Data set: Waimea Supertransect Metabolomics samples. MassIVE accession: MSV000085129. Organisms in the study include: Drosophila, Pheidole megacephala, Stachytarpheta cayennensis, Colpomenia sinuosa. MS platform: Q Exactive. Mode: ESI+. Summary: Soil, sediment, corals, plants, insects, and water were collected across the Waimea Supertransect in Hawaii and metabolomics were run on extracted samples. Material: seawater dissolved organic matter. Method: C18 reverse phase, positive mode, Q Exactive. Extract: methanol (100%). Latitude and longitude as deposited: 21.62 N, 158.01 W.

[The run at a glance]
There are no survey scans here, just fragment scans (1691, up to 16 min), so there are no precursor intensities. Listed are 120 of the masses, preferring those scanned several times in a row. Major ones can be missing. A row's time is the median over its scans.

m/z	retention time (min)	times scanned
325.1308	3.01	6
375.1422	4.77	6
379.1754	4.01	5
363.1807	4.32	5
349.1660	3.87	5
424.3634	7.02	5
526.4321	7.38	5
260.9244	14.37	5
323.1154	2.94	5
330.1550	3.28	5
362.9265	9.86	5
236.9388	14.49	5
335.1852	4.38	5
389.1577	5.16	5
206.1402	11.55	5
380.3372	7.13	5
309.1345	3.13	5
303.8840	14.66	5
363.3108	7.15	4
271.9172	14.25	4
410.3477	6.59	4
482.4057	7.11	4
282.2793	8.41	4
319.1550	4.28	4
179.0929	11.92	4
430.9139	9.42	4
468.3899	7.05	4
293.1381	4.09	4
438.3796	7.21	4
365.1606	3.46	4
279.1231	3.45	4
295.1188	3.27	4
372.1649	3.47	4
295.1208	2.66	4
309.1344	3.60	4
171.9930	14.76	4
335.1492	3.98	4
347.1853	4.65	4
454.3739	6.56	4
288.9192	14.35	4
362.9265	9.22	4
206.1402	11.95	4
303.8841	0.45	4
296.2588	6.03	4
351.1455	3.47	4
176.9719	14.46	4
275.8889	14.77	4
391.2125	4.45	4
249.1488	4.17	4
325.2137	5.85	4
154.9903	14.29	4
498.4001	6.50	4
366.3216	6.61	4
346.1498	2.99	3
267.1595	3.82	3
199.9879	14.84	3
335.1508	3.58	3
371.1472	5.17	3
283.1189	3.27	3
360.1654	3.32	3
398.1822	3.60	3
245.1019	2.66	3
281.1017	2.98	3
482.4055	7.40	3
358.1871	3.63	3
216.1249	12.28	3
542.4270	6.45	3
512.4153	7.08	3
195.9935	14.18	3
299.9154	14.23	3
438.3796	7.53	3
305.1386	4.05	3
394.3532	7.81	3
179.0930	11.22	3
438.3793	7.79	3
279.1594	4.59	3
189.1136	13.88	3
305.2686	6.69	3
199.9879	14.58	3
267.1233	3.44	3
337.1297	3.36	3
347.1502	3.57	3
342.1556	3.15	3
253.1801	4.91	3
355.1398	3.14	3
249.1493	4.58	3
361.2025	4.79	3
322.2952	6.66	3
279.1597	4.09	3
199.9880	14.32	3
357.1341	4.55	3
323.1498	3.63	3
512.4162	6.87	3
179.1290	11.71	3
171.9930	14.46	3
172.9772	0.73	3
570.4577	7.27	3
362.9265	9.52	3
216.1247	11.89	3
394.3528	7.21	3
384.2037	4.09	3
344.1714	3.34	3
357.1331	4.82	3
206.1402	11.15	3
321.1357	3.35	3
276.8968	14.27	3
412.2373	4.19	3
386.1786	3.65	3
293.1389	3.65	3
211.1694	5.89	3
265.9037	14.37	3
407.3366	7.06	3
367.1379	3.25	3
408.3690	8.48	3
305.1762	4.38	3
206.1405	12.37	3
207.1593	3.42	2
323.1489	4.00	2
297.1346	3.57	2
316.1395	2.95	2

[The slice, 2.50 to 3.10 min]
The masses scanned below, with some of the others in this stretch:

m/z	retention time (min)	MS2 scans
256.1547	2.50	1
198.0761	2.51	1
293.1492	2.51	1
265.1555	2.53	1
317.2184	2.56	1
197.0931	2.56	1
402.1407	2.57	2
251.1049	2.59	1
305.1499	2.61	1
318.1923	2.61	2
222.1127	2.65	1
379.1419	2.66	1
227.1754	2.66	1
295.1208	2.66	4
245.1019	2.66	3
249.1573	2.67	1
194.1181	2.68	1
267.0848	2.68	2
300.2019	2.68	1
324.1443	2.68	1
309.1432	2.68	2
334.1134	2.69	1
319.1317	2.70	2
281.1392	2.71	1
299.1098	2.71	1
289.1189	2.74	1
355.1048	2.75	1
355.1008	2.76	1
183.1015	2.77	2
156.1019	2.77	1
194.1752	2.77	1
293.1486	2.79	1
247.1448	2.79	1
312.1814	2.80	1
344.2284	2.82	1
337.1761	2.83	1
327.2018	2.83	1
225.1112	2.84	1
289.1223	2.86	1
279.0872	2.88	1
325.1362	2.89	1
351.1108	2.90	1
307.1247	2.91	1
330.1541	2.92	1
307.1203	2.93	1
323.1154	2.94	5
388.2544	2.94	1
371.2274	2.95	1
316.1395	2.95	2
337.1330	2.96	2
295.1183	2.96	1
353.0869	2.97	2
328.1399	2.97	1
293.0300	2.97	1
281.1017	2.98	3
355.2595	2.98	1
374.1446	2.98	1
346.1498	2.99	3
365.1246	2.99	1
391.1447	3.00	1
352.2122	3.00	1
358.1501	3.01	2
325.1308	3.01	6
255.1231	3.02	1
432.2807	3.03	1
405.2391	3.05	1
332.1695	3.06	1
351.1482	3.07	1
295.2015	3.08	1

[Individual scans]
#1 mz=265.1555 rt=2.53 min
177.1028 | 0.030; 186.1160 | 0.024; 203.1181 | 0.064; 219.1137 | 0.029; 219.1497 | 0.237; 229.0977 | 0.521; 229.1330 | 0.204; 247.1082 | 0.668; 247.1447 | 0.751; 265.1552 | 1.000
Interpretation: The ion is C14H21N2O3+.

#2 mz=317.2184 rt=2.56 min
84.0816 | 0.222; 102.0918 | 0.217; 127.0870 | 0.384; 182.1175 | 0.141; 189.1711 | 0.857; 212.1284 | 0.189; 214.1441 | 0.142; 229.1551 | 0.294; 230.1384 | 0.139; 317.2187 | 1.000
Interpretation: Candidate ion formulas, none certain: C14H29N4O4+ 0.89. Top candidate: [M+H]+ of C14H28N4O4. If C14H29N4O4+: assigned product ions: 229.1551 C11H21N2O3+, 214.1441 C11H20NO3+, 212.1284 C11H18NO3+, 189.1711 C8H21N4O+, 182.1175 C10H16NO2+, 127.0870 C6H11N2O+, 102.0918 C5H12NO+, 84.0816 C5H10N+. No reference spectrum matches.

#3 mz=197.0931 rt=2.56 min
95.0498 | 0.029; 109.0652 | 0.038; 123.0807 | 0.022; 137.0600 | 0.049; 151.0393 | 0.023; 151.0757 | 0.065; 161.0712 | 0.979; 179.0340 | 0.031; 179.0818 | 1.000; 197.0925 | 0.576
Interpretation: C9H13N2O3+; most likely C9H12N2O3 as [M+H]+. No structure assigned.
Peaks: 137.0600: C8H9O2+ (CH4N2O lost) | 161.0712: C9H9N2O+ (2 H2O lost) | 179.0818: C9H11N2O2+ (H2O lost) | 197.0925: precursor

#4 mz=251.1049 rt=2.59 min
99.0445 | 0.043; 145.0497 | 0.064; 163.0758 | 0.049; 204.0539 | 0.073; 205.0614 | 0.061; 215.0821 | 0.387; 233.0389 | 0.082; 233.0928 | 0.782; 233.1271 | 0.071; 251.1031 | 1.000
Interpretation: C12H15N2O4+; most likely C12H14N2O4 as [M+H]+. No structure assigned.
Peaks: 99.0445: C5H7O2+ (C7H8N2O2 lost) | 145.0497: C6H9O4+ (C6H6N2 lost) | 163.0758: C10H11O2+ (C2H4N2O2 lost) | 205.0614: C10H9N2O3+ (C2H6O lost) | 215.0821: C12H11N2O2+ (2 H2O lost) | 233.0928: C12H13N2O3+ (H2O lost) | 251.1031: precursor

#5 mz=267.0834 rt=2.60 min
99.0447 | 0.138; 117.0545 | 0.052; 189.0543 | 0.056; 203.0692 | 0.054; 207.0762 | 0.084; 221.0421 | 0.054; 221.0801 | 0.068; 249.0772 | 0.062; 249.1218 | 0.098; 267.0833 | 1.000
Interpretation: Precursor loses C2H6O to 221.0421. Fragments with one fitting formula: 117.0545 C5H9O3+, 99.0447 C5H7O2+. No formula scored well. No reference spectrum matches.

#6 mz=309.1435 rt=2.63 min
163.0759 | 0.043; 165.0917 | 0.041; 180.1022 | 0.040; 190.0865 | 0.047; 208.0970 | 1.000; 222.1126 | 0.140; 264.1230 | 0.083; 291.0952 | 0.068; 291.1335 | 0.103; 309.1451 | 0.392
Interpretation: Best ion formula, uncertain: C15H21N2O5+. This scan alone may not settle the call.
Peaks: 163.0759: C10H11O2+ (C5H10N2O3 lost) | 165.0917: C10H13O2+ (C5H8N2O3 lost) | 190.0865: C11H12NO2+ (C4H9NO3 lost) | 208.0970: C11H14NO3+ (C4H7NO2 lost) | 222.1126: C12H16NO3+ (C3H5NO2 lost) | 264.1230: C14H18NO4+ (CH3NO lost) | 309.1451: precursor

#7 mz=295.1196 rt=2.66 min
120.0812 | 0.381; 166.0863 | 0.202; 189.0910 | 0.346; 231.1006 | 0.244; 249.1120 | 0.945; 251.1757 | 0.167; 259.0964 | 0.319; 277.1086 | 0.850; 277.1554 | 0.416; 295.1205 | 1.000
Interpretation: Fragments with one fitting formula: 120.0812 C8H10N+. Possible markers: 120.0812 (phenylalanine immonium). No formula scored well. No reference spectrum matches.

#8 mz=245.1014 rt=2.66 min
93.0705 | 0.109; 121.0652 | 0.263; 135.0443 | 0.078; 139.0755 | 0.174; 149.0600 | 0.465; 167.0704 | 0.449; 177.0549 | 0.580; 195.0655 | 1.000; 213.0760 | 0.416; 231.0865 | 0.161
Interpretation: C11H17O6+; most likely C11H16O6 as [M+H]+. No structure assigned. Likely class: Prenol lipids.
Peaks: 93.0705: C7H9+ (C4H8O6 lost) | 121.0652: C8H9O+ (C3H8O5 lost) | 135.0443: C8H7O2+ | 139.0755: C8H11O2+ (C3H6O4 lost) | 149.0600: C9H9O2+ | 167.0704: C9H11O3+ (C2H6O3 lost) | 177.0549: C10H9O3+ | 195.0655: C10H11O4+ | 213.0760: C10H13O5+ (CH4O lost) | 231.0865: C10H15O6+ (CH2 lost)

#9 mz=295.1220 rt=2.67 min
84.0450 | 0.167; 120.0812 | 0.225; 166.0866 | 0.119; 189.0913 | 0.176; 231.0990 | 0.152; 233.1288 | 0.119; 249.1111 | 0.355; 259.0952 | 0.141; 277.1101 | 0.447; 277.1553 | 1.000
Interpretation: Fragments with one fitting formula: 120.0812 C8H10N+, 84.0450 C4H6NO+. Possible markers: 120.0812 (phenylalanine immonium), 84.0450 (glutamate or glutamine fragment). No formula scored well. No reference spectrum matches.

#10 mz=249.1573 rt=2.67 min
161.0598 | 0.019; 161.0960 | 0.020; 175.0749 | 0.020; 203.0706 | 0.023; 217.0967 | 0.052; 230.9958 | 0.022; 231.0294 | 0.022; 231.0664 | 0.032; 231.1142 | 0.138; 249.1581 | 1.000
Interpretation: The ion is C12H22N2NaO2+. This ion alone may not settle the call.

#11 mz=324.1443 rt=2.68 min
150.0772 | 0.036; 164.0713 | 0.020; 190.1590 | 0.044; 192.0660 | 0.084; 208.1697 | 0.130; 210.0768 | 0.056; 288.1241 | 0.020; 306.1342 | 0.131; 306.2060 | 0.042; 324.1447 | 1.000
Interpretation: The ion is C16H22NO6+.
Peaks: 150.0772: C5H12NO4+ (C11H10O2 lost) | 164.0713: C9H10NO2+ (C7H12O4 lost) | 190.1590: C13H20N+ (C3H2O6 lost) | 192.0660: C10H10NO3+ (C6H12O3 lost) | 208.1697: C13H22NO+ (C3O5 lost) | 210.0768: C10H12NO4+ (C6H10O2 lost) | 288.1241: C16H18NO4+ (2 H2O lost) | 306.1342: C16H20NO5+ (H2O lost) | 324.1447: precursor

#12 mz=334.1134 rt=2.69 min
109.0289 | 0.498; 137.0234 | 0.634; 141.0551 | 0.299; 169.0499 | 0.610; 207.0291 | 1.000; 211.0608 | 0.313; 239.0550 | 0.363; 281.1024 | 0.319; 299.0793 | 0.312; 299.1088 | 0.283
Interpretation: Best ion formula, uncertain: C13H20NO9+.
Peaks: 109.0289: C6H5O2+ | 137.0234: C7H5O3+ (C6H15NO6 lost) | 141.0551: C7H9O3+ (C6H11NO6 lost) | 169.0499: C8H9O4+ (C5H11NO5 lost) | 207.0291: C10H7O5+ | 211.0608: C10H11O5+ (C3H9NO4 lost) | 239.0550: C11H11O6+
Candidates, with the chance of each: 10% [5-acetyloxy-5-(diacetyloxymethyl)-2H-furan-2-yl] acetate, CC(=O)OC1C=CC(OC(C)=O)(C(OC(C)=O)OC(C)=O)O1 as [M+NH4]+ | 9% 7-O-Acetyl-N-acetylneuraminic acid, CC(=O)NC1C(O)CC(O)(C(=O)O)OC1C(OC(C)=O)C(O)CO as [M+H-H2O]+ | 81% not listed

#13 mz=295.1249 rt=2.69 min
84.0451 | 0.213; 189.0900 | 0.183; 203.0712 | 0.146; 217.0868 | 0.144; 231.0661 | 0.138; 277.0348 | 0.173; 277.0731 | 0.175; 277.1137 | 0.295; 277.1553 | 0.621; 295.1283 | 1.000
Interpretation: Fragments with one fitting formula: 84.0451 C4H6NO+. Possible markers: 84.0451 (glutamate or glutamine fragment). No formula scored well. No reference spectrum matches.

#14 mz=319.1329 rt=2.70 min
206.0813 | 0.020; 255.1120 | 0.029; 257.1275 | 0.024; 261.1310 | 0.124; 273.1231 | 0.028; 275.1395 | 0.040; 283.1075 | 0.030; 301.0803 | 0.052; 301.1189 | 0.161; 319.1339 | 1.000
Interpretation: No formula scored well. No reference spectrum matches.

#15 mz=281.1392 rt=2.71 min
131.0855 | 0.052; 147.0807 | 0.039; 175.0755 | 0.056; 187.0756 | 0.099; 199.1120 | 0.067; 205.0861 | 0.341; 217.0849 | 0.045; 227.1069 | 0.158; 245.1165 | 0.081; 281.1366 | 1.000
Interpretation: Precursor loses 3 H2O to 227.1069. Fragments with one fitting formula: 131.0855 C10H11+. Candidate ion formulas, none certain: C15H21O5+ 0.47. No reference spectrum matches. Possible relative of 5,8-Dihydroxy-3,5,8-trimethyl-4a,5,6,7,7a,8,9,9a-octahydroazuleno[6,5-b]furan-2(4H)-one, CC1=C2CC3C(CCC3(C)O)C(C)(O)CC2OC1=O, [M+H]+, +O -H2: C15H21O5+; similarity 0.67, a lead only.

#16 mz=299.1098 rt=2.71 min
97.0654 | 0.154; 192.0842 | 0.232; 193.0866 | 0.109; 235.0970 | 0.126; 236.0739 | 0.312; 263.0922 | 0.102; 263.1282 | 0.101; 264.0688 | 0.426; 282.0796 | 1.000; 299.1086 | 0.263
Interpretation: The ion is C12H20NaO7+. This scan alone may not settle the call.

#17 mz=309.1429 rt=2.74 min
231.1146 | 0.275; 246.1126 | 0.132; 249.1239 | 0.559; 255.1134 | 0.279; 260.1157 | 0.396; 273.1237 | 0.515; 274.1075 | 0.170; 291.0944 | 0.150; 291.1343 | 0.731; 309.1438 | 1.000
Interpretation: Best ion formula, uncertain: C13H22N2NaO5+. This scan alone may not settle the call.

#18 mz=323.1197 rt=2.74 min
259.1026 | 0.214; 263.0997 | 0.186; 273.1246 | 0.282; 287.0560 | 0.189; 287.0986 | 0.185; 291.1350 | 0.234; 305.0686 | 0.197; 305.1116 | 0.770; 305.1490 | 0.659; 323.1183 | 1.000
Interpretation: Precursor loses 2 H2O to 287.0986, C2H4O2 to 263.0997. No formula scored well. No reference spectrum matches.

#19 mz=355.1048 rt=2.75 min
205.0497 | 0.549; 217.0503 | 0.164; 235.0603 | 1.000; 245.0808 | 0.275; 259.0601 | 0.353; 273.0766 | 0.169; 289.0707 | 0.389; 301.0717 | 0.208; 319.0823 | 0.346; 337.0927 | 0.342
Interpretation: Candidate ion formulas, none certain: C17H15N4O5+ 0.14. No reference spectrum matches.

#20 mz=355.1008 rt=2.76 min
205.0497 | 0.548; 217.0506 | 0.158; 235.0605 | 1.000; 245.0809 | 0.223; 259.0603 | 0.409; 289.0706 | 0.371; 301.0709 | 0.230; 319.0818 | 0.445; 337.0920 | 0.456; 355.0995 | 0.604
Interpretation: Formula C16H18O9, ion [M+H]+. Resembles Isobiflorin (OCC1OC(c2c(O)cc(O)c3c(=O)cc(C)oc23)C(O)C(O)C1O) but not peak for peak; possibly an isomer. Belongs to Organooxygen compounds.
Peaks: 205.0497: C11H9O4+ (C5H10O5 lost) | 217.0506: C12H9O4+ (C4H10O5 lost) | 235.0605: C12H11O5+ (C4H8O4 lost) | 245.0809: C14H13O4+ (C2H6O5 lost) | 259.0603: C14H11O5+ | 289.0706: C15H13O6+ | 301.0709: C16H13O6+ (3 H2O lost) | 319.0818: C16H15O7+ (2 H2O lost) | 337.0920: C16H17O8+ (H2O lost) | 355.0995: precursor

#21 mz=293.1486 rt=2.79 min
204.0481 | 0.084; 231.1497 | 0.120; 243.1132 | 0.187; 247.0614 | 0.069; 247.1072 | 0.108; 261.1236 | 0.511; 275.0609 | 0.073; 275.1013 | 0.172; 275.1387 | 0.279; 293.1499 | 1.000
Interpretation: Best ion formula, uncertain: C15H21N2O4+. This scan alone may not settle the call.
Peaks: 231.1497: C14H19N2O+ (CH2O3 lost) | 243.1132: C14H15N2O2+ | 261.1236: C14H17N2O3+ (CH4O lost) | 293.1499: precursor

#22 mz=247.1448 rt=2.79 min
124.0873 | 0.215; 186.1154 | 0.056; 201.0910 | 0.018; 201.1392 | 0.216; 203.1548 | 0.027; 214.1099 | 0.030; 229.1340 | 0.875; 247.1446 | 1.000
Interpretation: Best ion formula, uncertain: C14H19N2O2+. This scan alone may not settle the call.
Peaks: 201.1392: C13H17N2+ (CH2O2 lost) | 229.1340: C14H17N2O+ (H2O lost) | 247.1446: precursor

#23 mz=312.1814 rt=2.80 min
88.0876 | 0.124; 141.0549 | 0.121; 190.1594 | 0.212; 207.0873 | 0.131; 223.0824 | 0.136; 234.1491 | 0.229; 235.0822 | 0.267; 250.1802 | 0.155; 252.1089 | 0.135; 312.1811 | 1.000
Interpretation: Fragments with one fitting formula: 88.0876 C3H10N3+. No formula scored well. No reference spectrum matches.

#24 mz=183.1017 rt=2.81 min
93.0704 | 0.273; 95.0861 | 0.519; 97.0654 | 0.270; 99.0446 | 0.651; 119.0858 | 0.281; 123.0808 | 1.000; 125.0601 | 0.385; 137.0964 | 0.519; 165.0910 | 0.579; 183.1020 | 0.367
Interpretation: The ion is C10H15O3+.
Peaks: 93.0704: C7H9+ (C3H6O3 lost) | 95.0861: C7H11+ (C3H4O3 lost) | 97.0654: C6H9O+ (C4H6O2 lost) | 99.0446: C5H7O2+ (C5H8O lost) | 119.0858: C9H11+ (CH2O2 + H2O lost) | 123.0808: C8H11O+ (C2H4O2 lost) | 125.0601: C7H9O2+ (C3H6O lost) | 137.0964: C9H13O+ (CH2O2 lost) | 165.0910: C10H13O2+ (H2O lost) | 183.1020: precursor

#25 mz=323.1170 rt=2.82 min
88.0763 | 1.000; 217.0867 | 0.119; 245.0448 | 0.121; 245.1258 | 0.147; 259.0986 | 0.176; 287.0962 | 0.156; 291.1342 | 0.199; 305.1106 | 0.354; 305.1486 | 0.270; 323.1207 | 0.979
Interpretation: Precursor loses 2 H2O to 287.0962. Fragments with one fitting formula: 88.0763 C4H10NO+. No formula scored well. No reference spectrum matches.

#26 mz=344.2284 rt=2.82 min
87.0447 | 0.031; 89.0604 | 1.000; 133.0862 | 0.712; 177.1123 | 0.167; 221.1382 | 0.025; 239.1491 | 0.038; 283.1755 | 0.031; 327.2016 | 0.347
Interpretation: heptaethylene glycol, OCCOCCOCCOCCOCCOCCOCCO; C14H30O8, [M+NH4]+. No standard was run. Likely class: Organooxygen compounds.
Peaks: 89.0604: C4H9O2+ | 133.0862: C6H13O3+ | 177.1123: C8H17O4+ | 327.2016: C14H31O8+ (NH3 lost)
Candidates for C14H30O8 [M+NH4]+, with the chance of each: 96% heptaethylene glycol, OCCOCCOCCOCCOCCOCCOCCO | 4% not listed

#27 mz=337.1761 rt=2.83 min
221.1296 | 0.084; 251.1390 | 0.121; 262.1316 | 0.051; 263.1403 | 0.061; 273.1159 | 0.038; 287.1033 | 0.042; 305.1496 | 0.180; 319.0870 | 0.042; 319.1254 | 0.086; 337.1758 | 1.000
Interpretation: Best ion formula, uncertain: C17H25N2O5+. This ion alone may not settle the call.
Peaks: 221.1296: C12H17N2O2+ (C5H8O3 lost) | 251.1390: C13H19N2O3+ (C4H6O2 lost) | 262.1316: C14H18N2O3+• | 263.1403: C14H19N2O3+ (C3H6O2 lost) | 305.1496: C16H21N2O4+ (CH4O lost) | 337.1758: precursor

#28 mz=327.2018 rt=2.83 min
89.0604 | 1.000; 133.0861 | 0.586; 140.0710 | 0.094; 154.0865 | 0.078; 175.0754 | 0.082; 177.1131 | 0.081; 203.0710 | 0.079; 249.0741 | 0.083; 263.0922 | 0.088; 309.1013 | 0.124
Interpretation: Appears at about the same time as scan 26, and together they fit one molecule, C14H30O8, as [M+NH4]+ there and [M+H]+ here. [M+H]+ of C14H30O8; a weak lead is heptaethylene glycol, OCCOCCOCCOCCOCCOCCOCCO or something close to it.
Peaks: 89.0604: C4H9O2+ | 133.0861: C6H13O3+ (C8H18O5 lost) | 175.0754: C11H11O2+ | 177.1131: C8H17O4+ (C6H14O4 lost)
Candidates for C14H30O8 [M+H]+, with the chance of each: 13% heptaethylene glycol, OCCOCCOCCOCCOCCOCCOCCO | 87% not listed

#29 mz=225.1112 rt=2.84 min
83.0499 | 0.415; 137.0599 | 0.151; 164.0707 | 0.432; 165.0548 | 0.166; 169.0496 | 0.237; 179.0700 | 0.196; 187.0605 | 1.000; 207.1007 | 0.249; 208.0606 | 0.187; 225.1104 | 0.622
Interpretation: Precursor loses H2O to 207.1007, C2H6O to 179.0700, C4H8 to 169.0496. Fragments with one fitting formula: 83.0499 C5H7O+. No formula scored well. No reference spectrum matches.

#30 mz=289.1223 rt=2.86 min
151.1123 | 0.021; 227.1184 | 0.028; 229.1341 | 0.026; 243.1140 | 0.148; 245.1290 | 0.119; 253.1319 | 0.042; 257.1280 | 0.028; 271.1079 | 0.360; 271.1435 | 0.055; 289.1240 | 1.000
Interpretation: Fragments with one fitting formula: 151.1123 C10H15O+. No formula scored well. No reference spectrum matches.

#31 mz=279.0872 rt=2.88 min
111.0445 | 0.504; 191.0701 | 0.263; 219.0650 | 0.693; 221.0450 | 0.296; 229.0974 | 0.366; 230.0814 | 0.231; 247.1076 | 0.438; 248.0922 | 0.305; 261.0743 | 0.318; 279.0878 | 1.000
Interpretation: Best ion formula, uncertain: C14H15O6+. This scan alone may not settle the call.
Peaks: 111.0445: C6H7O2+ (C8H8O4 lost) | 191.0701: C11H11O3+ (C3H4O3 lost) | 219.0650: C12H11O4+ (C2H4O2 lost) | 221.0450: C11H9O5+ (C3H6O lost) | 279.0878: precursor

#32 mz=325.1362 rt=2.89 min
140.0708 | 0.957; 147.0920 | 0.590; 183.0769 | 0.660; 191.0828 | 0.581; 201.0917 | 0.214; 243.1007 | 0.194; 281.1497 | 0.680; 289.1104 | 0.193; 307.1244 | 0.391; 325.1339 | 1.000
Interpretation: Fragments with one fitting formula: 147.0920 C9H11N2+. No formula scored well. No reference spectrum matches.

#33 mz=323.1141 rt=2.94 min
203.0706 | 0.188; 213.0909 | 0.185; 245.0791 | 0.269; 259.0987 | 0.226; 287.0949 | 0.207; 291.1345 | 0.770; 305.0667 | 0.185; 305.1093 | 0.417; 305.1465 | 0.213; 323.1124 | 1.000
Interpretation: Best ion formula, uncertain: C16H19O7+. This scan alone may not settle the call.

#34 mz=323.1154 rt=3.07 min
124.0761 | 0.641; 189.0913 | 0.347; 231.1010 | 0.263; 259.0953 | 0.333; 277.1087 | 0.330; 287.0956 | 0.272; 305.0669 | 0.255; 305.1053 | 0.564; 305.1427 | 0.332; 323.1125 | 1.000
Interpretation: Precursor loses H2O to 305.1053, 2 H2O to 287.0956. Fragments with one fitting formula: 124.0761 C7H10NO+. Candidate ion formulas, none certain: C16H20ClN2O3+ 0.30. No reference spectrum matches.

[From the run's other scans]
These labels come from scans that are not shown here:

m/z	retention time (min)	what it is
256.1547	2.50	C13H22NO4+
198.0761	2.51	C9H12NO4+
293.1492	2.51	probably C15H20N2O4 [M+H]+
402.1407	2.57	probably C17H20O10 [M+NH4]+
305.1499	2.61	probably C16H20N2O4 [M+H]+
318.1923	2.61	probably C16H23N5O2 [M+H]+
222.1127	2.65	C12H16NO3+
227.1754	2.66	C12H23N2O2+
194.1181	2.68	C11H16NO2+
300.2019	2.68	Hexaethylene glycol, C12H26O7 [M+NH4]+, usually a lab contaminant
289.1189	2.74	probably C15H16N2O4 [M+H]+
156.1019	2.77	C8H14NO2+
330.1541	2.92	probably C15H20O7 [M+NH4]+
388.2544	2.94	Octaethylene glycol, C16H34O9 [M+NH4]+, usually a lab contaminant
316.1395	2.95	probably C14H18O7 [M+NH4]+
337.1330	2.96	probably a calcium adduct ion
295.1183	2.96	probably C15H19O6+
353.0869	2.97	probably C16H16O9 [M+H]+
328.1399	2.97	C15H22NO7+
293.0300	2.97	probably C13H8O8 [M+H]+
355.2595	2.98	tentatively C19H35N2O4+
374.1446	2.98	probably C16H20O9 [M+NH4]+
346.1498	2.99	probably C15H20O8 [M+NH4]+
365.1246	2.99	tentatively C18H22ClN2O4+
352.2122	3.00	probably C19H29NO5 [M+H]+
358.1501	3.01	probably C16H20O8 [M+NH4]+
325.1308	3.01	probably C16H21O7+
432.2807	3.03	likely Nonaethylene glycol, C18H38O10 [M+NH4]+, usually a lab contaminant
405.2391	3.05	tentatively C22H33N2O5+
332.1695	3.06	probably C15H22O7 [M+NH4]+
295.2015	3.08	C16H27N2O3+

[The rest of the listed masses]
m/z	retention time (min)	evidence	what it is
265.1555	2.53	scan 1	probably C14H21N2O3+
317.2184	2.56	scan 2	not assigned
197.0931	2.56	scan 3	probably C9H12N2O3 [M+H]+
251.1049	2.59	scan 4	probably C12H14N2O4 [M+H]+
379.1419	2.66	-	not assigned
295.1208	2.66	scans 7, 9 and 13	not assigned
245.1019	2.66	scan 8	probably C11H16O6 [M+H]+
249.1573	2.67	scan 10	probably C12H22N2NaO2+
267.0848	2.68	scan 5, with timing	probably [M+Na]+ of the molecule that gives 245.1019 (C11H16O6)
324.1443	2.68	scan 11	C16H22NO6+
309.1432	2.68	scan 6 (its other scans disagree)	tentatively C15H21N2O5+
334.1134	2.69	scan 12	tentatively C13H20NO9+
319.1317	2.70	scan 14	not assigned
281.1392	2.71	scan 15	not assigned
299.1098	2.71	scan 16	probably C12H20NaO7+
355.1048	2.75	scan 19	not assigned
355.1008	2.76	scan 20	tentatively Isobiflorin or an isomer, C16H18O9 [M+H]+
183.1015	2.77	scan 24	C10H15O3+
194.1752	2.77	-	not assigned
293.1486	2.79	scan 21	tentatively C15H21N2O4+
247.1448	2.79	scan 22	tentatively C14H19N2O2+
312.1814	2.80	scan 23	not assigned
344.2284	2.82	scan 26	heptaethylene glycol, C14H30O8 [M+NH4]+, usually a lab contaminant
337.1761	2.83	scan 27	tentatively C17H25N2O5+
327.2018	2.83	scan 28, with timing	probably [M+H]+ of the molecule that gives 344.2284 (heptaethylene glycol), usually a lab contaminant
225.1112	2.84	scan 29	not assigned
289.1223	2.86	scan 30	not assigned
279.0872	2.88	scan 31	tentatively C14H15O6+
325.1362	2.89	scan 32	not assigned
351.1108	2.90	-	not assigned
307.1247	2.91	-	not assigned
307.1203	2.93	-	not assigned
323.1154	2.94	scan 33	tentatively C16H19O7+
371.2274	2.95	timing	probably [M+H]+ of the molecule that gives 388.2544 (Octaethylene glycol), usually a lab contaminant
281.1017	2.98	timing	probably [M+H-H2O]+ of the molecule that gives 316.1395 (C14H18O7)
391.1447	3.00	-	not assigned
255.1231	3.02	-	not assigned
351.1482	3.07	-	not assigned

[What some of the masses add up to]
- At 2.66 min, 2 masses probably come from one molecule, C11H16O6: 245.1019 [M+H]+ and 267.0848 [M+Na]+.
- At 2.82 min, 2 masses probably come from one molecule, heptaethylene glycol (C14H30O8), usually a lab contaminant: 344.2284 [M+NH4]+ and 327.2018 [M+H]+.
- At 2.94 min, 2 masses probably come from one molecule, Octaethylene glycol (C16H34O9), usually a lab contaminant: 388.2544 [M+NH4]+ and 371.2274 [M+H]+.
- At 2.95 min, 2 masses probably come from one molecule, C14H18O7: 316.1395 [M+NH4]+ and 281.1017 [M+H-H2O]+.